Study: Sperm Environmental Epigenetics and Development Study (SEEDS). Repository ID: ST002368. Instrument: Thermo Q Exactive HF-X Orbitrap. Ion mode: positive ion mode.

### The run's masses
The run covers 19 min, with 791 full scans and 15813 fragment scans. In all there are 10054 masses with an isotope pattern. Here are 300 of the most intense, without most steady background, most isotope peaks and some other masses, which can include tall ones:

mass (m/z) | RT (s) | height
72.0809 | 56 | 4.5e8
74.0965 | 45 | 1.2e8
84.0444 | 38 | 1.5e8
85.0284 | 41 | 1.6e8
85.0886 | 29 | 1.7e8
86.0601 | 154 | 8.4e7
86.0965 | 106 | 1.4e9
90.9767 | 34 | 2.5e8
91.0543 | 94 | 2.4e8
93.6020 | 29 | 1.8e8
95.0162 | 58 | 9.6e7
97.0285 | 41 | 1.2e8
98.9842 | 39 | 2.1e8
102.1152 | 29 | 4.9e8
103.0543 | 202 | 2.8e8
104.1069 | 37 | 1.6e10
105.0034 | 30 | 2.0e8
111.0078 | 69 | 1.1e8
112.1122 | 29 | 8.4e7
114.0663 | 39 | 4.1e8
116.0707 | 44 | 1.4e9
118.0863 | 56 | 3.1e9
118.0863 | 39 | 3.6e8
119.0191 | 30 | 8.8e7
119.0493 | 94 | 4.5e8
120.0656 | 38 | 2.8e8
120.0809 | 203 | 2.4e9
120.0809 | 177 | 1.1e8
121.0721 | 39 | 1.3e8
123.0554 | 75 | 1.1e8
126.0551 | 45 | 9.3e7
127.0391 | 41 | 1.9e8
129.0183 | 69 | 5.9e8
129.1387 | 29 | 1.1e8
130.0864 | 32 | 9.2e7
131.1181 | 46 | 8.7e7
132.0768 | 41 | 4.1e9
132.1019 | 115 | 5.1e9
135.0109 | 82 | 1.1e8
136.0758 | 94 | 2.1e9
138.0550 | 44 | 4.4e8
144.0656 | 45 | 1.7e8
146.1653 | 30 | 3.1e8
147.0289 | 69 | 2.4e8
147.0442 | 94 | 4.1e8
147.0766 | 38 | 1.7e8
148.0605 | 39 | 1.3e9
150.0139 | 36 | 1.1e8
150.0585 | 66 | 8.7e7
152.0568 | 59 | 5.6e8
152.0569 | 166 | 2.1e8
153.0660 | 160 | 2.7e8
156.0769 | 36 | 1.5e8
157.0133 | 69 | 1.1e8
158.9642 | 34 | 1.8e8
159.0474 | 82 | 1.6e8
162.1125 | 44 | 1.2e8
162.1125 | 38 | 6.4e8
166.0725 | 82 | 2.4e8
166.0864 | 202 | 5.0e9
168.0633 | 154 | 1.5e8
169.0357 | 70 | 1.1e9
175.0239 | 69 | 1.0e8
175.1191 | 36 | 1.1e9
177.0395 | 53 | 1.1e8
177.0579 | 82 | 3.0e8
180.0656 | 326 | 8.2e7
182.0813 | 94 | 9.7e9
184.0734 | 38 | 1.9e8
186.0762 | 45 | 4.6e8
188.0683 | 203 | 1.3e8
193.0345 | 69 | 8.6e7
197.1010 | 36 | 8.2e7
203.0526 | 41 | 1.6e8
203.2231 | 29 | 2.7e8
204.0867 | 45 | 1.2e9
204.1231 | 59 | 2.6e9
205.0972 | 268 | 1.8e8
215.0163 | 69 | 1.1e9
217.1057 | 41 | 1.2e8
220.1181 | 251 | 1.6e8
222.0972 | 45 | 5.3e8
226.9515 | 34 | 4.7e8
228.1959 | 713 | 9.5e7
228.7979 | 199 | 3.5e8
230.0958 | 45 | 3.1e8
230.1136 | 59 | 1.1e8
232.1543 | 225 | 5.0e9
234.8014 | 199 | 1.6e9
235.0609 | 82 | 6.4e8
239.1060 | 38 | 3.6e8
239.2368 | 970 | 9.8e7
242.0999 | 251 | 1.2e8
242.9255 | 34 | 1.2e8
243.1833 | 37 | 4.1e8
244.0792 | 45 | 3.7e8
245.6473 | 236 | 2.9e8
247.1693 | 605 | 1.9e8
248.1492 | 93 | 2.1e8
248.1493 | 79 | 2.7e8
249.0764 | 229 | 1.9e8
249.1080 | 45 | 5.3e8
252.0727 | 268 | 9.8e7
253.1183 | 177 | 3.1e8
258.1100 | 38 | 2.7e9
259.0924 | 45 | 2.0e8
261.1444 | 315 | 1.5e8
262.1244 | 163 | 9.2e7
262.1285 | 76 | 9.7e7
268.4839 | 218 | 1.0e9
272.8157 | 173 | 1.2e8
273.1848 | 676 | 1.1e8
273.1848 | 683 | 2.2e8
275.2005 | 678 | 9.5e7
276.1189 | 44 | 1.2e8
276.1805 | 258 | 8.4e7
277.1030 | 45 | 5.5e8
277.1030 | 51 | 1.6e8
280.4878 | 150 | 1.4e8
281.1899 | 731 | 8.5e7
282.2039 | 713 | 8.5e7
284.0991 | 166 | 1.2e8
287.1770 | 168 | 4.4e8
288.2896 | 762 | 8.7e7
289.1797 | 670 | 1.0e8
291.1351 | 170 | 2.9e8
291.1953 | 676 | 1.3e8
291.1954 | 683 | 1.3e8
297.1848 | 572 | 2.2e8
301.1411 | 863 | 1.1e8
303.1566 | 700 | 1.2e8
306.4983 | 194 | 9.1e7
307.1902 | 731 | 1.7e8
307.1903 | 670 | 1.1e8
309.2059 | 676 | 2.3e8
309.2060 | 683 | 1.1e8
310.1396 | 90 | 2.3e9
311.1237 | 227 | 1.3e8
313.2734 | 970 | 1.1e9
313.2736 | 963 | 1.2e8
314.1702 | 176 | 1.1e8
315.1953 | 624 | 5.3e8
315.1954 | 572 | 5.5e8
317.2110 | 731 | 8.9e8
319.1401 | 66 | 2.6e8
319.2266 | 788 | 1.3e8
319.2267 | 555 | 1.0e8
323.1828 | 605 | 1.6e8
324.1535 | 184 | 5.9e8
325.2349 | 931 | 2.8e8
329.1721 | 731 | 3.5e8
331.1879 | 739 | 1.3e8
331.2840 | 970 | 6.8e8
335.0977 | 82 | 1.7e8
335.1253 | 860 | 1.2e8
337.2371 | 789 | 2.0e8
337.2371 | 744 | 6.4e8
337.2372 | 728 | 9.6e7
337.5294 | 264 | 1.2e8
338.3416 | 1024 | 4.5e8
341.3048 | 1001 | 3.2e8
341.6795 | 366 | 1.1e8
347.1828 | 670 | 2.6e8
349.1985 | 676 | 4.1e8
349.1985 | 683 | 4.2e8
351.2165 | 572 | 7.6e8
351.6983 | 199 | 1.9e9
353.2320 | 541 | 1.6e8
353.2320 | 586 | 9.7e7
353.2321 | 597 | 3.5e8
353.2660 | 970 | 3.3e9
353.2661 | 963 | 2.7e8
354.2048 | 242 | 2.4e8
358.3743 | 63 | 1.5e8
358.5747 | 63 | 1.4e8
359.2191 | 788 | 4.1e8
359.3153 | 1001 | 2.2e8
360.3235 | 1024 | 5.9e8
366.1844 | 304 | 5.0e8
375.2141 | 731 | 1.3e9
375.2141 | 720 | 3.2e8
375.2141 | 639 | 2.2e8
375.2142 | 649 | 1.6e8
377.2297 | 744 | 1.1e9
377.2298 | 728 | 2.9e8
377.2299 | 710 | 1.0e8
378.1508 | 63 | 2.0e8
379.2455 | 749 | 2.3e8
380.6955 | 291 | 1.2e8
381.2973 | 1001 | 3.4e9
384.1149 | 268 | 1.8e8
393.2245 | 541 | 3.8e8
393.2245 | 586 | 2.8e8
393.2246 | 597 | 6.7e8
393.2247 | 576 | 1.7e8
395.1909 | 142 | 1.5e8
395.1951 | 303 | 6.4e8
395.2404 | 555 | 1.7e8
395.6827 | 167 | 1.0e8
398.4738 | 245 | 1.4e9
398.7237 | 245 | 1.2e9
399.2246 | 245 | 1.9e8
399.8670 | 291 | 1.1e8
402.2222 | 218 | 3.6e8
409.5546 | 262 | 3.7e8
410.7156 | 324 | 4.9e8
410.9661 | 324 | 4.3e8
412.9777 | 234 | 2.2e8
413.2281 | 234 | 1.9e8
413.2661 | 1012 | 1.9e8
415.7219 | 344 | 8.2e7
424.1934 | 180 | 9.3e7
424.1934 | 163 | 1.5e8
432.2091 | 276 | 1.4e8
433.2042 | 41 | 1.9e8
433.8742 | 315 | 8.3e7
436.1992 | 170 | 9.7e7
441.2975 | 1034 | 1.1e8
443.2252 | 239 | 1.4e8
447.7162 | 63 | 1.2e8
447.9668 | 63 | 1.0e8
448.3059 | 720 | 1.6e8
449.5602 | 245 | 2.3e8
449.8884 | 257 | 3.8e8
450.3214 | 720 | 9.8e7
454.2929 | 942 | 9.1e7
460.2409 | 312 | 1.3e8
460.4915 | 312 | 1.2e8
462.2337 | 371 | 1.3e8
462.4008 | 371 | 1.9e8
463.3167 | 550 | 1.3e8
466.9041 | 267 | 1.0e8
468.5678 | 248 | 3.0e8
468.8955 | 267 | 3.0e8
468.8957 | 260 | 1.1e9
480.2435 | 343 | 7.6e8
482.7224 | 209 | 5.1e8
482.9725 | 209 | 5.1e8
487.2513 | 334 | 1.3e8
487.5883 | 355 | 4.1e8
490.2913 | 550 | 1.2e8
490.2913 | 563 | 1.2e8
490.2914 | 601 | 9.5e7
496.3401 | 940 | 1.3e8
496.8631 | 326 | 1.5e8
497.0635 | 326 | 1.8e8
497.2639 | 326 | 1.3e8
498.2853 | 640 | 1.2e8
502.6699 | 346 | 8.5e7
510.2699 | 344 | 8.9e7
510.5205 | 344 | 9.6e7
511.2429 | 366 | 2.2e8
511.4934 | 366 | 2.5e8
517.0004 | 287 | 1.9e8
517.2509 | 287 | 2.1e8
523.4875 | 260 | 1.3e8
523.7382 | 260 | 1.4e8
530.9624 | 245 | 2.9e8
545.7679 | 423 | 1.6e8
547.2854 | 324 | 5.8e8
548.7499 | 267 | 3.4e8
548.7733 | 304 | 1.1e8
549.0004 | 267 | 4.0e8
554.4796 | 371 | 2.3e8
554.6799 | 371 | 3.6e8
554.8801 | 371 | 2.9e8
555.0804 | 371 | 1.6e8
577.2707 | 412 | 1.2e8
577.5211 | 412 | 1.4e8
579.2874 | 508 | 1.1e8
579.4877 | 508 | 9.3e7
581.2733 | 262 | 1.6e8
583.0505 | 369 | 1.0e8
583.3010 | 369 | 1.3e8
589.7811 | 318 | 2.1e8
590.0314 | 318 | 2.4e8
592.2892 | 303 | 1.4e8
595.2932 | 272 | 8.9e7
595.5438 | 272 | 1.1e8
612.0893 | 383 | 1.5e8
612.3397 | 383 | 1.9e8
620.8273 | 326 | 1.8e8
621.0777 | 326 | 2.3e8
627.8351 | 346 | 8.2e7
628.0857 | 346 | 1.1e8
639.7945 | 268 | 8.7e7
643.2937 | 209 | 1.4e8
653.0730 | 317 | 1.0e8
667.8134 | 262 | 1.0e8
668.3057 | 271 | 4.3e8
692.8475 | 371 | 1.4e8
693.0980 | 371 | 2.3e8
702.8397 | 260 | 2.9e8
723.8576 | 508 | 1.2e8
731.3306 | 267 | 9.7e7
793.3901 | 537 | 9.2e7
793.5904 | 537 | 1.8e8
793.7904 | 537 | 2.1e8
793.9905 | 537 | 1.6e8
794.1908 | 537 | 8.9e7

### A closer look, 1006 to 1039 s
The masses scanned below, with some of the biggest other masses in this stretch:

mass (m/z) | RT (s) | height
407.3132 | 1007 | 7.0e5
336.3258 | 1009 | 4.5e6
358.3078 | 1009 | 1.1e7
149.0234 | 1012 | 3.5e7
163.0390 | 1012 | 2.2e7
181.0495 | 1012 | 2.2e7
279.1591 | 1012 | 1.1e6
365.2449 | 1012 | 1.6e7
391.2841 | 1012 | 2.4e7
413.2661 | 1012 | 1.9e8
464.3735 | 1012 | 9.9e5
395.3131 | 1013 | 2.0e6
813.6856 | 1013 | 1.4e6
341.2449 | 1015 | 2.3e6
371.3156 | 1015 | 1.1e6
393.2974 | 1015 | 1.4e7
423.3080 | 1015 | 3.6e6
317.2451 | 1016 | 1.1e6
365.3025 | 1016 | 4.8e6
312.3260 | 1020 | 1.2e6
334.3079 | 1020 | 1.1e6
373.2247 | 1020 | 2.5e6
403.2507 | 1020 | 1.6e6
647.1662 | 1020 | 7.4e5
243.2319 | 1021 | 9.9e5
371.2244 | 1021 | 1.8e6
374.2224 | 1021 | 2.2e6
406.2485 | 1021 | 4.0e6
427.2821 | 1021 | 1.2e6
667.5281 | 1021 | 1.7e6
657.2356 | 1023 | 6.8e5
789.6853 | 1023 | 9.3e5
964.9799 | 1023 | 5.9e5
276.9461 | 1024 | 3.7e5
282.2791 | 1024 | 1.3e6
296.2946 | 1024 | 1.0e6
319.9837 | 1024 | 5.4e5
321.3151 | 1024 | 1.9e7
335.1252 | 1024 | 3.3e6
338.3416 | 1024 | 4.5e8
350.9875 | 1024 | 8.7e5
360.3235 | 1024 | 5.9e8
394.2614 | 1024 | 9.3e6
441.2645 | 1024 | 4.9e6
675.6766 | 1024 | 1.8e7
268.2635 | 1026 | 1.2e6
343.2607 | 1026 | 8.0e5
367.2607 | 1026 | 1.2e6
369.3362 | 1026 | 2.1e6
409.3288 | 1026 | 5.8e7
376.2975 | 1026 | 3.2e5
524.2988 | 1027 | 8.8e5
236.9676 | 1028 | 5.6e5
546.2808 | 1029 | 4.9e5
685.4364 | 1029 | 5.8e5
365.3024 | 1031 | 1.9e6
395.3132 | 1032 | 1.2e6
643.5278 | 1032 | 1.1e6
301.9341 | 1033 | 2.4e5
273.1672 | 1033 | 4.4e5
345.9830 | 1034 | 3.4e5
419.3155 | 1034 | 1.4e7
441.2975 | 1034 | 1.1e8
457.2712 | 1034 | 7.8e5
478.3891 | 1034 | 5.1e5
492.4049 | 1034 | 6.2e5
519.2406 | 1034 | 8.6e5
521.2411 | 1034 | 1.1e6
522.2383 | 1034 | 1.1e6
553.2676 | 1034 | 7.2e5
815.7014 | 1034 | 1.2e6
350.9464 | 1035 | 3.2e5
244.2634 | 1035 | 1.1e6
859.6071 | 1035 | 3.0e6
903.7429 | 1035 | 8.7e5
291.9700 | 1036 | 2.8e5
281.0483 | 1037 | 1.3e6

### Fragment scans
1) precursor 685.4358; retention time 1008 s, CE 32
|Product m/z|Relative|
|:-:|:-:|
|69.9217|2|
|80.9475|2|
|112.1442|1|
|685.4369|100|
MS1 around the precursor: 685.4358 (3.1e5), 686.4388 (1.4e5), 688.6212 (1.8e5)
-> The ion is C42H63NaO4P+. This ion alone may not settle the call.

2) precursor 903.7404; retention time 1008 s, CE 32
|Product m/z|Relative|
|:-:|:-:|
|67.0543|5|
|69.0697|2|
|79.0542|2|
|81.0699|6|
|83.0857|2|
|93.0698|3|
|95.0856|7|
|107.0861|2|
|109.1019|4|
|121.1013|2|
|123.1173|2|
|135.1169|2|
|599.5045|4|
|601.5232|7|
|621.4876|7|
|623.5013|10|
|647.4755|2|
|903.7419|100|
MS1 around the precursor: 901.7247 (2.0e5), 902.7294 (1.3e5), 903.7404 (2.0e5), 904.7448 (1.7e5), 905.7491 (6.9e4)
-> Likely formula C57H100O6 ([M+Na]+, ion C57H100NaO6+). Class: Glycerolipids. A better scan would help confirm this.
Annotated peaks: 903.7419 C57H100NaO6+ (precursor) | 623.5013 C39H68NaO4+ | 599.5045 C39H67O4+ | 135.1169 C10H15+ | 123.1173 C9H15+ | 121.1013 C9H13+ | 109.1019 C8H13+ | 107.0861 C8H11+ | 95.0856 C7H11+ | 93.0698 C7H9+ | 83.0857 C6H11+ | 81.0699 C6H9+ | 79.0542 C6H7+ | 69.0697 C5H9+ | 67.0543 C5H7+

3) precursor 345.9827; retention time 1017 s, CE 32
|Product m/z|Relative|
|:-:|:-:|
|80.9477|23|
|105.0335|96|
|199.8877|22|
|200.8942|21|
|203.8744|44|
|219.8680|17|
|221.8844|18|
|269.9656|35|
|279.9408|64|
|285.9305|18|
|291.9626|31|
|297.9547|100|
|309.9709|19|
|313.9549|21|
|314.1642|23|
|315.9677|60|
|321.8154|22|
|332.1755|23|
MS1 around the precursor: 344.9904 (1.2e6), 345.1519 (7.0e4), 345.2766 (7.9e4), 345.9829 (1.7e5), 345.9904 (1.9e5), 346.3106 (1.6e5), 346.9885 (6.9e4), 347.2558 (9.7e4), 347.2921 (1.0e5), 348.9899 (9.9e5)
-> Likely inorganic or metal-containing ion. The spectrum may be mixed.

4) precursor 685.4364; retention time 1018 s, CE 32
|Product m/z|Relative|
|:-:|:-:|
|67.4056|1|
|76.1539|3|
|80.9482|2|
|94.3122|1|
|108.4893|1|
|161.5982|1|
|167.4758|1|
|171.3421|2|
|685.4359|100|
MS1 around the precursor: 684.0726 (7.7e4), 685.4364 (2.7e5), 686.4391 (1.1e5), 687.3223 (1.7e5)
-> The ion is C42H63NaO4P+. This ion alone may not settle the call.

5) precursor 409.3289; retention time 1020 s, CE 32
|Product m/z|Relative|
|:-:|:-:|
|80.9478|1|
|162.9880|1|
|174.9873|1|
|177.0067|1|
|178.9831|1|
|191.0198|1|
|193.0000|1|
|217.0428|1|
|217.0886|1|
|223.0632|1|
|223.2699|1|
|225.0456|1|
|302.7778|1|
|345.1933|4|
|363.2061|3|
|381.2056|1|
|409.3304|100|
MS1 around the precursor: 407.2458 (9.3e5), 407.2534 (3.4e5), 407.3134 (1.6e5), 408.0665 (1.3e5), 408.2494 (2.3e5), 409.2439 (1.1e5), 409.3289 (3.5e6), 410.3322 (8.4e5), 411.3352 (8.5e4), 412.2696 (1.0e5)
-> Ion formula probably C23H46NaO4+. This ion alone may not settle the call.

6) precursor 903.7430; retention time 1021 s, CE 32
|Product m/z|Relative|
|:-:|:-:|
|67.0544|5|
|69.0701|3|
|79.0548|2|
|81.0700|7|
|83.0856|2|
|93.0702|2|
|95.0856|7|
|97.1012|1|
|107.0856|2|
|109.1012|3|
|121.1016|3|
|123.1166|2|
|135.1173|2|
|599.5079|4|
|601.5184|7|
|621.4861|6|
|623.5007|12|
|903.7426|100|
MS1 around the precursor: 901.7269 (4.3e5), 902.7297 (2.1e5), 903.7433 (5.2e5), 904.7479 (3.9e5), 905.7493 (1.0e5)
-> Likely formula C57H100O6 ([M+Na]+, ion C57H100NaO6+). Class: Glycerolipids.
Annotated peaks: 903.7426 C57H100NaO6+ (precursor) | 623.5007 C39H68NaO4+ | 621.4861 C39H66NaO4+ | 135.1173 C10H15+ | 123.1166 C9H15+ | 121.1016 C9H13+ | 109.1012 C8H13+ | 107.0856 C8H11+ | 97.1012 C7H13+ | 95.0856 C7H11+ | 93.0702 C7H9+ | 83.0856 C6H11+ | 81.0700 C6H9+ | 79.0548 C6H7+ | 69.0701 C5H9+ | 67.0544 C5H7+

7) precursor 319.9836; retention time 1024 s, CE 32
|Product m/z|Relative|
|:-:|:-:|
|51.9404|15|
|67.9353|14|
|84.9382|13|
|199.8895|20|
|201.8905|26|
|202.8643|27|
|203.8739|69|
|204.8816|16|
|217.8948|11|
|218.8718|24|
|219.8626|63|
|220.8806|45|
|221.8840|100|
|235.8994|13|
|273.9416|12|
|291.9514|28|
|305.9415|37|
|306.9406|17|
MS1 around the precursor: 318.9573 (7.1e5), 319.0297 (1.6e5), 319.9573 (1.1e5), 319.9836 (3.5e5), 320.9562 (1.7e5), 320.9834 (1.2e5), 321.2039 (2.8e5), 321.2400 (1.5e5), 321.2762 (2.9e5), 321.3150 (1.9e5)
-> Likely inorganic or metal-containing ion.

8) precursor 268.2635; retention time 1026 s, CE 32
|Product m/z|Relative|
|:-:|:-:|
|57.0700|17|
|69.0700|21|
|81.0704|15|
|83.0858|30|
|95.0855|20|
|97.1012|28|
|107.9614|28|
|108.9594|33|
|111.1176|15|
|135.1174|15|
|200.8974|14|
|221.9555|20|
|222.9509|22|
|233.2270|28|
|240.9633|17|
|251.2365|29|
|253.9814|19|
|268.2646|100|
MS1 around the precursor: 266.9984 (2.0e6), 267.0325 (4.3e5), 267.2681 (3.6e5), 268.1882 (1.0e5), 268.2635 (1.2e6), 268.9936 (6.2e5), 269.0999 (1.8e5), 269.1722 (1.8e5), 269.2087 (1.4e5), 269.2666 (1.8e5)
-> Ion formula probably C17H34NO+.
Annotated peaks: 268.2646 C17H34NO+ (precursor) | 251.2365 C17H31O+ | 233.2270 C17H29+ | 135.1174 C10H15+ | 111.1176 C8H15+ | 97.1012 C7H13+ | 95.0855 C7H11+ | 83.0858 C6H11+ | 81.0704 C6H9+ | 69.0700 C5H9+ | 57.0700 C4H9+

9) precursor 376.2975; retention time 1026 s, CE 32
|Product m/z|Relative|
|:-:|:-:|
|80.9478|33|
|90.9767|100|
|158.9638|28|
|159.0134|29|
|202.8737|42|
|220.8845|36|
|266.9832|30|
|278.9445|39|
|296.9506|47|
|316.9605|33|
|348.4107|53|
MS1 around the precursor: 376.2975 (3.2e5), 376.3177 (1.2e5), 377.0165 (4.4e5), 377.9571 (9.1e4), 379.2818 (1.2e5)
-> Ion formula probably C22H43KNO+. This ion alone may not settle the call. The spectrum may be mixed.

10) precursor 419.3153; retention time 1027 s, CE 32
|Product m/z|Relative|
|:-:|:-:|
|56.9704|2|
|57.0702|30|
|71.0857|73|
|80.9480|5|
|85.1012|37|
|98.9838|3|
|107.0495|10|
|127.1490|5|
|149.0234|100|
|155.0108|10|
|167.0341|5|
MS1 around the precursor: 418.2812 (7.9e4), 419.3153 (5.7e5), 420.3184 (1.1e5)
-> Formula C26H42O4 ([M+H]+), rings plus double bonds: 6. No structure assigned.
Annotated peaks: 167.0341 C8H7O4+ | 149.0234 C8H5O3+ | 127.1490 C9H19+ | 107.0495 C7H7O+ | 85.1012 C6H13+ | 71.0857 C5H11+ | 57.0702 C4H9+

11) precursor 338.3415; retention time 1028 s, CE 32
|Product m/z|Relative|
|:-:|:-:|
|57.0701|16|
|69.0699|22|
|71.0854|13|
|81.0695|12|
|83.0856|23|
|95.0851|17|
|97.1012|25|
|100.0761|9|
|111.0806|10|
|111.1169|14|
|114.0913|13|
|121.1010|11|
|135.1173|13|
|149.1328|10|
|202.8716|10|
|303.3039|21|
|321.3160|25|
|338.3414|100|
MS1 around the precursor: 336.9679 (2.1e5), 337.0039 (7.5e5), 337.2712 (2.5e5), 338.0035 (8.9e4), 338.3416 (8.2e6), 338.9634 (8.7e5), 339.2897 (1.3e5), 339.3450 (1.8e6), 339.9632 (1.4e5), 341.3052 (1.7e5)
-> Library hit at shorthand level: FA 22:1 amide | C22H43NO | [M+H]+. The chain is known only by its carbons and double bonds.
Annotated peaks: 338.3414 C22H44NO+ (precursor) | 321.3160 C22H41O+ | 149.1328 C11H17+ | 135.1173 C10H15+ | 121.1010 C9H13+ | 114.0913 C6H12NO+ | 111.1169 C8H15+ | 111.0806 C7H11O+ | 100.0761 C5H10NO+ | 97.1012 C7H13+ | 95.0851 C7H11+ | 83.0856 C6H11+ | 81.0695 C6H9+ | 71.0854 C5H11+ | 69.0699 C5H9+ | 57.0701 C4H9+

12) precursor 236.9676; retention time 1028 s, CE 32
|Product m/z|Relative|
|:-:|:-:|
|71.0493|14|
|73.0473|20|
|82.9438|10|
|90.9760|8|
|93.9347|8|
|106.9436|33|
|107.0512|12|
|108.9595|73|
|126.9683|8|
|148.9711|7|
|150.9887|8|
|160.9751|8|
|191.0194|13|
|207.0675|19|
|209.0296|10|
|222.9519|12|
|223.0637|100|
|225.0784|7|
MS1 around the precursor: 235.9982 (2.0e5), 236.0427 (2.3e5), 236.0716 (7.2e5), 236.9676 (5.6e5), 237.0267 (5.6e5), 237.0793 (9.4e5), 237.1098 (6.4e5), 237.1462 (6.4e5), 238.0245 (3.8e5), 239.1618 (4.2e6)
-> Likely iron adduct ion: FeC4H6N4O3Na+. The spectrum may be mixed.

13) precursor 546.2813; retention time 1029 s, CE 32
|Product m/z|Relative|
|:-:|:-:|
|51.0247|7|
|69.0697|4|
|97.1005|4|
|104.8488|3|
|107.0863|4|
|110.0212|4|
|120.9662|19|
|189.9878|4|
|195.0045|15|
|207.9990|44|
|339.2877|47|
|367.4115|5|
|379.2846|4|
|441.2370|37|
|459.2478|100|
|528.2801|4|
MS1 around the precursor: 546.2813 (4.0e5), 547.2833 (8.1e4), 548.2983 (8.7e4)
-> [M+Na]+ of LPS 18:1, C24H46NO9P.
Annotated peaks: 459.2478 C21H41NaO7P+ | 441.2370 C21H39NaO6P+ | 379.2846 C23H39O4+ | 339.2877 C19H40NaO3+ | 207.9990 C3H8NNaO6P+ | 189.9878 C3H6NNaO5P+ | 69.0697 C5H9+

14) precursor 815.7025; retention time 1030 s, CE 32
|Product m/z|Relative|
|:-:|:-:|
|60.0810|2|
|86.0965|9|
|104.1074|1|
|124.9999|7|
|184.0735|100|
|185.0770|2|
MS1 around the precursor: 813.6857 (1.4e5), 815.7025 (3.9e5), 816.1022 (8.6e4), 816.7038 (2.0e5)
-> sphingomyelin; SM 42:1;O2; C47H95N2O6P; [M+H]+.
Annotated peaks: 184.0735 C5H15NO4P+ | 124.9999 C2H6O4P+ | 86.0965 C5H12N+

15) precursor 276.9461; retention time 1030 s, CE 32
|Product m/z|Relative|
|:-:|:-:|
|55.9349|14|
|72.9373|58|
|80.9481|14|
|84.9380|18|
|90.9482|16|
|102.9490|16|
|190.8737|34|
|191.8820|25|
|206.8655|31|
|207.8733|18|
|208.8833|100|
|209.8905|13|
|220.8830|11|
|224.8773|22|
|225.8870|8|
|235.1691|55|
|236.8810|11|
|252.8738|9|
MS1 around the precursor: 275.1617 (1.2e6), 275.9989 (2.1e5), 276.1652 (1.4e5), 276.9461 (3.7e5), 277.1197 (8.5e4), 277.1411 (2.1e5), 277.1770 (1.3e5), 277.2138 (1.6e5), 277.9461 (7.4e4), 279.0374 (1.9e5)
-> Likely inorganic or metal-containing ion. The spectrum may be mixed.

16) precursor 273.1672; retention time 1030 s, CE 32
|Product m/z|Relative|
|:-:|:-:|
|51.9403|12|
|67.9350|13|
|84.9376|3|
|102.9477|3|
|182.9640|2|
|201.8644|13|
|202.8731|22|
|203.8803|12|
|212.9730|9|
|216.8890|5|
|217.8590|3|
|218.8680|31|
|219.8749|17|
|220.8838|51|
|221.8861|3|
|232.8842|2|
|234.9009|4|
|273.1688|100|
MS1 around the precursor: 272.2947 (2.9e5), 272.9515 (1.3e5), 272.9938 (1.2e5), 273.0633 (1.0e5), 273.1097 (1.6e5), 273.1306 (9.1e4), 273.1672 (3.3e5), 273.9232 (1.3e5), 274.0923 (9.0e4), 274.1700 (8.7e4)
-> Likely inorganic or metal-containing ion. The spectrum may be mixed.

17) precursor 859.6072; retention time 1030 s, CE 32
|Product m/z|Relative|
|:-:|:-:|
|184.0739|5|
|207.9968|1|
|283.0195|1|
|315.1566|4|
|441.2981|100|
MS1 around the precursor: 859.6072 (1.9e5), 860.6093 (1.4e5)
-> Elutes with scan 10, and together they fit one molecule, C26H42O4, as [M+H]+ there and [2M+Na]+ here. The ion is then C52H84NaO8+.
Annotated peaks: 441.2981 C26H42NaO4+

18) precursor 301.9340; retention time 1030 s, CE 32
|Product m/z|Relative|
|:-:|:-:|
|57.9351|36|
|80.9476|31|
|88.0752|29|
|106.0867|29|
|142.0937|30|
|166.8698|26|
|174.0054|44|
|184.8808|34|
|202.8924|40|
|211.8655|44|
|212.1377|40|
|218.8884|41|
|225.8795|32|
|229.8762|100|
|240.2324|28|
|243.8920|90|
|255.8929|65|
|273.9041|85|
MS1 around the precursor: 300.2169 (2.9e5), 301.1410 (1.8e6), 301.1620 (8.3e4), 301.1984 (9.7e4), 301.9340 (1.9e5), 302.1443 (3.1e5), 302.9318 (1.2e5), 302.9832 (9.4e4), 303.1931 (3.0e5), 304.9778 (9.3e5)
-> Likely inorganic or metal-containing ion. The spectrum may be mixed.

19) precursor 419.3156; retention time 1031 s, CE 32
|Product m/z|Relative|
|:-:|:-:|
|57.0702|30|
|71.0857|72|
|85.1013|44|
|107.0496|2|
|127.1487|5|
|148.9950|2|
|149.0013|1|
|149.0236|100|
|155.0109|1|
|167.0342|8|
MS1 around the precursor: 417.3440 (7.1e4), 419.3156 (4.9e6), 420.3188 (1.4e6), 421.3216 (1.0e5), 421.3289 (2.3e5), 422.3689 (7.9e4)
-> Formula C26H42O4 ([M+H]+), rings plus double bonds: 6. No structure assigned.
Annotated peaks: 167.0342 C8H7O4+ | 149.0236 C8H5O3+ | 127.1487 C9H19+ | 85.1013 C6H13+ | 71.0857 C5H11+ | 57.0702 C4H9+

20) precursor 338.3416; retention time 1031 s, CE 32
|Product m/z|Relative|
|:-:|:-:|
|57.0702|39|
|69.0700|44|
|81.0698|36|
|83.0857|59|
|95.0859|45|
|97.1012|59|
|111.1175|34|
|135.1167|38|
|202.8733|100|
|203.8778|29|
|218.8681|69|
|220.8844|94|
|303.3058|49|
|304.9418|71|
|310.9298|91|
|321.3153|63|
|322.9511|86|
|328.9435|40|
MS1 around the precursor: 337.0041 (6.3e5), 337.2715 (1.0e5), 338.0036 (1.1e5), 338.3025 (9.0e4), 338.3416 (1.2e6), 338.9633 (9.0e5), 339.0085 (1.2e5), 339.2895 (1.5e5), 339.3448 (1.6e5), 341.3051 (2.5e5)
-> Mass differences fit NH3 to 321.3153, H2O + NH3 to 303.3058. Low-mass fragments fit 135.1167 C10H15+, 111.1175 C8H15+, 97.1012 C7H13+, 95.0859 C7H11+, 83.0857 C6H11+, 81.0698 C6H9+, 69.0700 C5H9+, 57.0702 C4H9+. The spectrum may be mixed.

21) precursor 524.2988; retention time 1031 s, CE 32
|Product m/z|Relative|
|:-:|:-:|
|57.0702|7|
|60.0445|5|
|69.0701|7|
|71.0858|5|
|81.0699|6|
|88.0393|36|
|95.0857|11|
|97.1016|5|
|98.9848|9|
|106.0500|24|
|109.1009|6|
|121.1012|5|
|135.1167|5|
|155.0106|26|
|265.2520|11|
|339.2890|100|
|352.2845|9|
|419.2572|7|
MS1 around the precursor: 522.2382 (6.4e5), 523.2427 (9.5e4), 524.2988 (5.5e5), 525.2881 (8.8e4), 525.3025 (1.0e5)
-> Elutes with scan 13, and together they fit one molecule, C24H46NO9P, as [M+Na]+ there and [M+H]+ here. C24H46NO9P, [M+H]+: LPS 18:1 or an isomer (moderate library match). The chain is known only by its carbons and double bonds.
Annotated peaks: 352.2845 C21H38NO3+ | 339.2890 C21H39O3+ | 265.2520 C18H33O+ | 155.0106 C3H8O5P+ | 121.1012 C9H13+ | 109.1009 C8H13+ | 106.0500 C3H8NO3+ | 98.9848 H4O4P+ | 88.0393 C3H6NO2+ | 81.0699 C6H9+

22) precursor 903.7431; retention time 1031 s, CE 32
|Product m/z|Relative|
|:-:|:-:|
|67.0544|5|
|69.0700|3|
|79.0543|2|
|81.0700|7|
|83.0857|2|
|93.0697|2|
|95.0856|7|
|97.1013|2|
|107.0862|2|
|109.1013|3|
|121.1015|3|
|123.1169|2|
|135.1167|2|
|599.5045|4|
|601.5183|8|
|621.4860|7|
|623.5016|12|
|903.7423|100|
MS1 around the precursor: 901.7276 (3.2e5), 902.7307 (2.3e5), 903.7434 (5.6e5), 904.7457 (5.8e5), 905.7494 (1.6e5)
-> Ion formula probably C59H99O6+. Class: Glycerolipids.
Annotated peaks: 903.7423 C59H99O6+ (precursor) | 601.5183 C39H69O4+ | 599.5045 C39H67O4+ | 135.1167 C10H15+ | 123.1169 C9H15+ | 121.1015 C9H13+ | 109.1013 C8H13+ | 107.0862 C8H11+ | 97.1013 C7H13+ | 95.0856 C7H11+ | 93.0697 C7H9+ | 83.0857 C6H11+ | 81.0700 C6H9+ | 79.0543 C6H7+ | 69.0700 C5H9+ | 67.0544 C5H7+

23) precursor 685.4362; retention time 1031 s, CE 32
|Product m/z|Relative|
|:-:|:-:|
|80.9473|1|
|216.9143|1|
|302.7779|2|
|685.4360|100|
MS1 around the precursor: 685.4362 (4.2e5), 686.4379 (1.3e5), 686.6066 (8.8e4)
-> The ion is C42H63NaO4P+. This ion alone may not settle the call.

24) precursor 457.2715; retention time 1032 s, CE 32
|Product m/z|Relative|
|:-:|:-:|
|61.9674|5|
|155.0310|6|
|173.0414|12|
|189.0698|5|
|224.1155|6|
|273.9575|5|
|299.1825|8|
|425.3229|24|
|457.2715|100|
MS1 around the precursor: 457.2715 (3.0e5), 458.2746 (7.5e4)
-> Comes out with scan 10, and the two masses fit one molecule, C26H42O4, as [M+H]+ there and [M+K]+ here. That would make the ion C26H42KO4+.

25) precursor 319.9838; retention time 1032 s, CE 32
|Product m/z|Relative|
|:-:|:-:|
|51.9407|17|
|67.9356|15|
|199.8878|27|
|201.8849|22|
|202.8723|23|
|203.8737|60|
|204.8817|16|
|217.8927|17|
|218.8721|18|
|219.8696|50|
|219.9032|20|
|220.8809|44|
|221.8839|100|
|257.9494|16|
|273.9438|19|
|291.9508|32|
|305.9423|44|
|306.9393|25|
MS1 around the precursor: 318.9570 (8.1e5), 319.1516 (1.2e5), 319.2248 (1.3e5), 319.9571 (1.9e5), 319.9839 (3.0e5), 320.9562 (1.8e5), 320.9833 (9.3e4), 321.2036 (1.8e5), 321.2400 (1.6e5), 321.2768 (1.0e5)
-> Likely inorganic or metal-containing ion.

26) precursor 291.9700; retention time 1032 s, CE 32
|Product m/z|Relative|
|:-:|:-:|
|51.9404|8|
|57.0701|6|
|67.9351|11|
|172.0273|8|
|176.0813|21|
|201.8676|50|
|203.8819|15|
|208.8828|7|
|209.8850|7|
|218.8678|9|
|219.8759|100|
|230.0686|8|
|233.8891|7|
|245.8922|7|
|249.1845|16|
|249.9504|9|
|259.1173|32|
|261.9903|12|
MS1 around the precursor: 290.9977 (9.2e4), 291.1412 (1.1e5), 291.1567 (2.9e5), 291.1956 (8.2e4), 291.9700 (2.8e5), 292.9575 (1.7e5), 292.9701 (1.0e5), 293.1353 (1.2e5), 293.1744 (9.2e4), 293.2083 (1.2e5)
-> Likely inorganic or metal-containing ion.

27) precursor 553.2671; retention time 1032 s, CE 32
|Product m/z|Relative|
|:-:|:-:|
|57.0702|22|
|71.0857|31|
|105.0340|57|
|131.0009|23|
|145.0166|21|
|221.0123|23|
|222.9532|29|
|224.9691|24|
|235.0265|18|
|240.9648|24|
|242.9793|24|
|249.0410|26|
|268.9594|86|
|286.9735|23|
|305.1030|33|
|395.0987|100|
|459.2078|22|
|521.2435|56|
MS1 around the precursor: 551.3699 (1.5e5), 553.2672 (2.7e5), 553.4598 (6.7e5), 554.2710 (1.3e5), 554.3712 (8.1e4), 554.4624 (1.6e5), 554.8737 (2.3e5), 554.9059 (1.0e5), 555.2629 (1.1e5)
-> Low-mass fragments fit 71.0857 C5H11+, 57.0702 C4H9+. The spectrum may be mixed.

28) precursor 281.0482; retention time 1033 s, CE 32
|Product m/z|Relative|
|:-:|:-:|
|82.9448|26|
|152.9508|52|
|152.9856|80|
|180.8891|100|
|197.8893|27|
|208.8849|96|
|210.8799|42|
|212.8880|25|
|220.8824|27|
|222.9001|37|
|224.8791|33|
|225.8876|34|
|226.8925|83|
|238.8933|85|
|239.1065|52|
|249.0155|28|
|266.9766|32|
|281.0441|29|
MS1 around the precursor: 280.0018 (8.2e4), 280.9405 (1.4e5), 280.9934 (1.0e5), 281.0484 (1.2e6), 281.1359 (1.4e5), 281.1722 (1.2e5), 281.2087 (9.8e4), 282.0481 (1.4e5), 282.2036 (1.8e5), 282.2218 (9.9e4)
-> Likely inorganic or metal-containing ion.

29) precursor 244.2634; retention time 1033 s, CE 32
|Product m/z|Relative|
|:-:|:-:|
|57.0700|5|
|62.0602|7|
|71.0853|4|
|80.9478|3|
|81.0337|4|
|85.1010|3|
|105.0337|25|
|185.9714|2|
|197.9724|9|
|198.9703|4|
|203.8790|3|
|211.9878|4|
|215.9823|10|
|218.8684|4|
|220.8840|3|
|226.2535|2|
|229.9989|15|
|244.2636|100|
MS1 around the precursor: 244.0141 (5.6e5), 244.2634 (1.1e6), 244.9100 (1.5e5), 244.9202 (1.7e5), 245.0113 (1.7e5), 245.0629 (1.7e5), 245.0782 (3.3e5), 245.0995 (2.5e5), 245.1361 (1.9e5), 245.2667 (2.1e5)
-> Likely formula C15H33NO ([M+H]+, ion C15H34NO+). The spectrum may be mixed.

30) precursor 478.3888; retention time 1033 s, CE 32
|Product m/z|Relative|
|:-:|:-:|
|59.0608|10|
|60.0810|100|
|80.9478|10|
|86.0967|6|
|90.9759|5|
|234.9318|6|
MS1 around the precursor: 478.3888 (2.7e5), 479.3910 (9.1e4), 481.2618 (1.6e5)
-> Ion formula probably C29H52NO4+. A better scan would help confirm this.
Annotated peaks: 86.0967 C5H12N+ | 60.0810 C3H10N+

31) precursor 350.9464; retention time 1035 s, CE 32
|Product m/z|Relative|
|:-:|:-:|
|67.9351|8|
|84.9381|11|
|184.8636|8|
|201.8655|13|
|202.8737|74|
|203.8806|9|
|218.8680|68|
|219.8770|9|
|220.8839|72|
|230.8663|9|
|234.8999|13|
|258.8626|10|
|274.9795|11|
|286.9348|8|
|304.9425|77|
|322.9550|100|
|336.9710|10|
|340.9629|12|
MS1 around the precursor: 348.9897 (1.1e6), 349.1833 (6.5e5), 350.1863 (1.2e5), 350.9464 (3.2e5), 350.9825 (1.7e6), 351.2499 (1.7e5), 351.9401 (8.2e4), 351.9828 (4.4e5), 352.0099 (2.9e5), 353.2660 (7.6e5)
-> Likely inorganic or metal-containing ion. The spectrum may be mixed.

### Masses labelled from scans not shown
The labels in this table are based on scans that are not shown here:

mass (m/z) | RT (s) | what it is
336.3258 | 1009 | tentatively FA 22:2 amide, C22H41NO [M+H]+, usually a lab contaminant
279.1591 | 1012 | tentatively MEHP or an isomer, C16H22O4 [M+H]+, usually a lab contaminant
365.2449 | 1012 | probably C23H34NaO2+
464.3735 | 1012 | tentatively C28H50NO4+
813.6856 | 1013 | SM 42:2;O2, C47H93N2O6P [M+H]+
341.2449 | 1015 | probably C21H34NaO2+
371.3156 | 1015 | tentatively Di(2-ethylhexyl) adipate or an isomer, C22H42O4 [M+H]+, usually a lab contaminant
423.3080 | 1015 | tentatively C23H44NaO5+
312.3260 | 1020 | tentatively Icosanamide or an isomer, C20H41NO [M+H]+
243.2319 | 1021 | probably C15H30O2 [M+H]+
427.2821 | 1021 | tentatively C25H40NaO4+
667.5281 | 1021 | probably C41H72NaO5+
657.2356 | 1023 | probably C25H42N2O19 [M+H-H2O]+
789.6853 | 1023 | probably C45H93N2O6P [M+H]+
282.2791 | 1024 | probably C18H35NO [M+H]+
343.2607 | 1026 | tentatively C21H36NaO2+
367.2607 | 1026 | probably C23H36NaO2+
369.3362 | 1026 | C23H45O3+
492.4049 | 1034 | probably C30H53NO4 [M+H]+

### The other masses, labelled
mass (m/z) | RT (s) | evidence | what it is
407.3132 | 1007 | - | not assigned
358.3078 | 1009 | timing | probably [M+Na]+ of the molecule that gives 336.3258 (tentatively FA 22:2 amide), usually a lab contaminant
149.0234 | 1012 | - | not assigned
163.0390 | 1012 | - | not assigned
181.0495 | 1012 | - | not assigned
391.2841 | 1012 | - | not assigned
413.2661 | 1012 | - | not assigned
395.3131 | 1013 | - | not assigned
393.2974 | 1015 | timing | probably [M+Na]+ of the molecule that gives 371.3156 (tentatively Di(2-ethylhexyl) adipate or an isomer), usually a lab contaminant
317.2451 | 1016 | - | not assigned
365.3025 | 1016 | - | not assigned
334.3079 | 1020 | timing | probably [M+Na]+ of the molecule that gives 312.3260 (tentatively Icosanamide or an isomer)
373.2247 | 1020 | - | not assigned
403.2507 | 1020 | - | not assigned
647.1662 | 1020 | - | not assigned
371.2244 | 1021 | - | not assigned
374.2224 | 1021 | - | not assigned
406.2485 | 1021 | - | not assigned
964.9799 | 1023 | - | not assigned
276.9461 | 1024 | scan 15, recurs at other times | probably an inorganic or metal-containing ion (perhaps background, or a peak's tail)
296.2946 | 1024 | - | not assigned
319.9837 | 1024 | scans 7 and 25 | probably an inorganic or metal-containing ion
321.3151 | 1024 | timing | probably [M+H-NH3]+ of the molecule that gives 338.3416 (putatively FA 22:1 amide), usually a lab contaminant
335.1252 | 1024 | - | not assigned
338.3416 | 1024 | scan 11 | putatively FA 22:1 amide, C22H43NO [M+H]+, usually a lab contaminant
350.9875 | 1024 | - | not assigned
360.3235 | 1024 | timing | probably [M+Na]+ of the molecule that gives 338.3416 (putatively FA 22:1 amide), usually a lab contaminant
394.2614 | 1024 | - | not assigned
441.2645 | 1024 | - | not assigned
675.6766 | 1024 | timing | probably [2M+H]+ of the molecule that gives 338.3416 (putatively FA 22:1 amide), usually a lab contaminant
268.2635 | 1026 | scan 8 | tentatively C17H34NO+
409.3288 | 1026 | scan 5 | tentatively C23H46NaO4+
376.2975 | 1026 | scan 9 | tentatively C22H43KNO+ (the spectrum may be mixed)
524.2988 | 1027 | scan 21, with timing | probably [M+H]+ of the molecule that gives 546.2808 (LPS 18:1)
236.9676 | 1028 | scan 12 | probably an iron adduct ion
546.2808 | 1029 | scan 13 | LPS 18:1, C24H46NO9P [M+Na]+
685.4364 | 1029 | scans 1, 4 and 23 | probably C42H63NaO4P+
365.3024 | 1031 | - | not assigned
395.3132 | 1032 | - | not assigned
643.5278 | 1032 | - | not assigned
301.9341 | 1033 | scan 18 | probably an inorganic or metal-containing ion
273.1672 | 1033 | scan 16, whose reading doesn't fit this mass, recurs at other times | not assigned (perhaps background, or a peak's tail)
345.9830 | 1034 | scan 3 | probably an inorganic or metal-containing ion
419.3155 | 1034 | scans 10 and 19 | probably C26H42O4 [M+H]+
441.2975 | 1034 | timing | probably [M+Na]+ of the molecule that gives 419.3155 (C26H42O4)
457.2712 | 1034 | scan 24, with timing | probably [M+K]+ of the molecule that gives 419.3155 (C26H42O4)
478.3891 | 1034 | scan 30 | tentatively C29H52NO4+
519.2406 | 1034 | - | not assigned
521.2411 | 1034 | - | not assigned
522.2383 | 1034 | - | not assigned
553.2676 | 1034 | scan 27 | not assigned
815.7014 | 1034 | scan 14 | SM 42:1;O2, C47H95N2O6P [M+H]+
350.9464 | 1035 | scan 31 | probably an inorganic or metal-containing ion
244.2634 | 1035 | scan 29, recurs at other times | probably C15H33NO [M+H]+ (the spectrum may be mixed) (perhaps background, or a peak's tail)
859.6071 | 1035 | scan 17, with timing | probably [2M+Na]+ of the molecule that gives 419.3155 (C26H42O4)
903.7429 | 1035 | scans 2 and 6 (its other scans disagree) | probably C57H100O6 [M+Na]+
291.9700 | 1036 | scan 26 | probably an inorganic or metal-containing ion
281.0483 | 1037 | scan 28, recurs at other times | probably an inorganic or metal-containing ion (perhaps background, or a peak's tail)

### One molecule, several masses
- At 1009 s, 2 masses probably come from one molecule, tentatively FA 22:2 amide (C22H41NO), usually a lab contaminant: 336.3258 [M+H]+ and 358.3078 [M+Na]+.
- At 1015 s, 2 masses probably come from one molecule, tentatively Di(2-ethylhexyl) adipate or an isomer (C22H42O4), usually a lab contaminant: 371.3156 [M+H]+ and 393.2974 [M+Na]+.
- At 1020 s, 2 masses probably come from one molecule, tentatively Icosanamide or an isomer (C20H41NO): 312.3260 [M+H]+ and 334.3079 [M+Na]+.
- At 1024 s, 4 masses probably come from one molecule, putatively FA 22:1 amide (C22H43NO), usually a lab contaminant: 338.3416 [M+H]+, 360.3235 [M+Na]+, 675.6766 [2M+H]+ and 321.3151 [M+H-NH3]+.
- At 1029 s, 2 masses probably come from one molecule, LPS 18:1 (C24H46NO9P): 546.2808 [M+Na]+ and 524.2988 [M+H]+.
- At 1034 s, 4 masses probably come from one molecule, C26H42O4: 419.3155 [M+H]+, 441.2975 [M+Na]+, 457.2712 [M+K]+ and 859.6071 [2M+Na]+.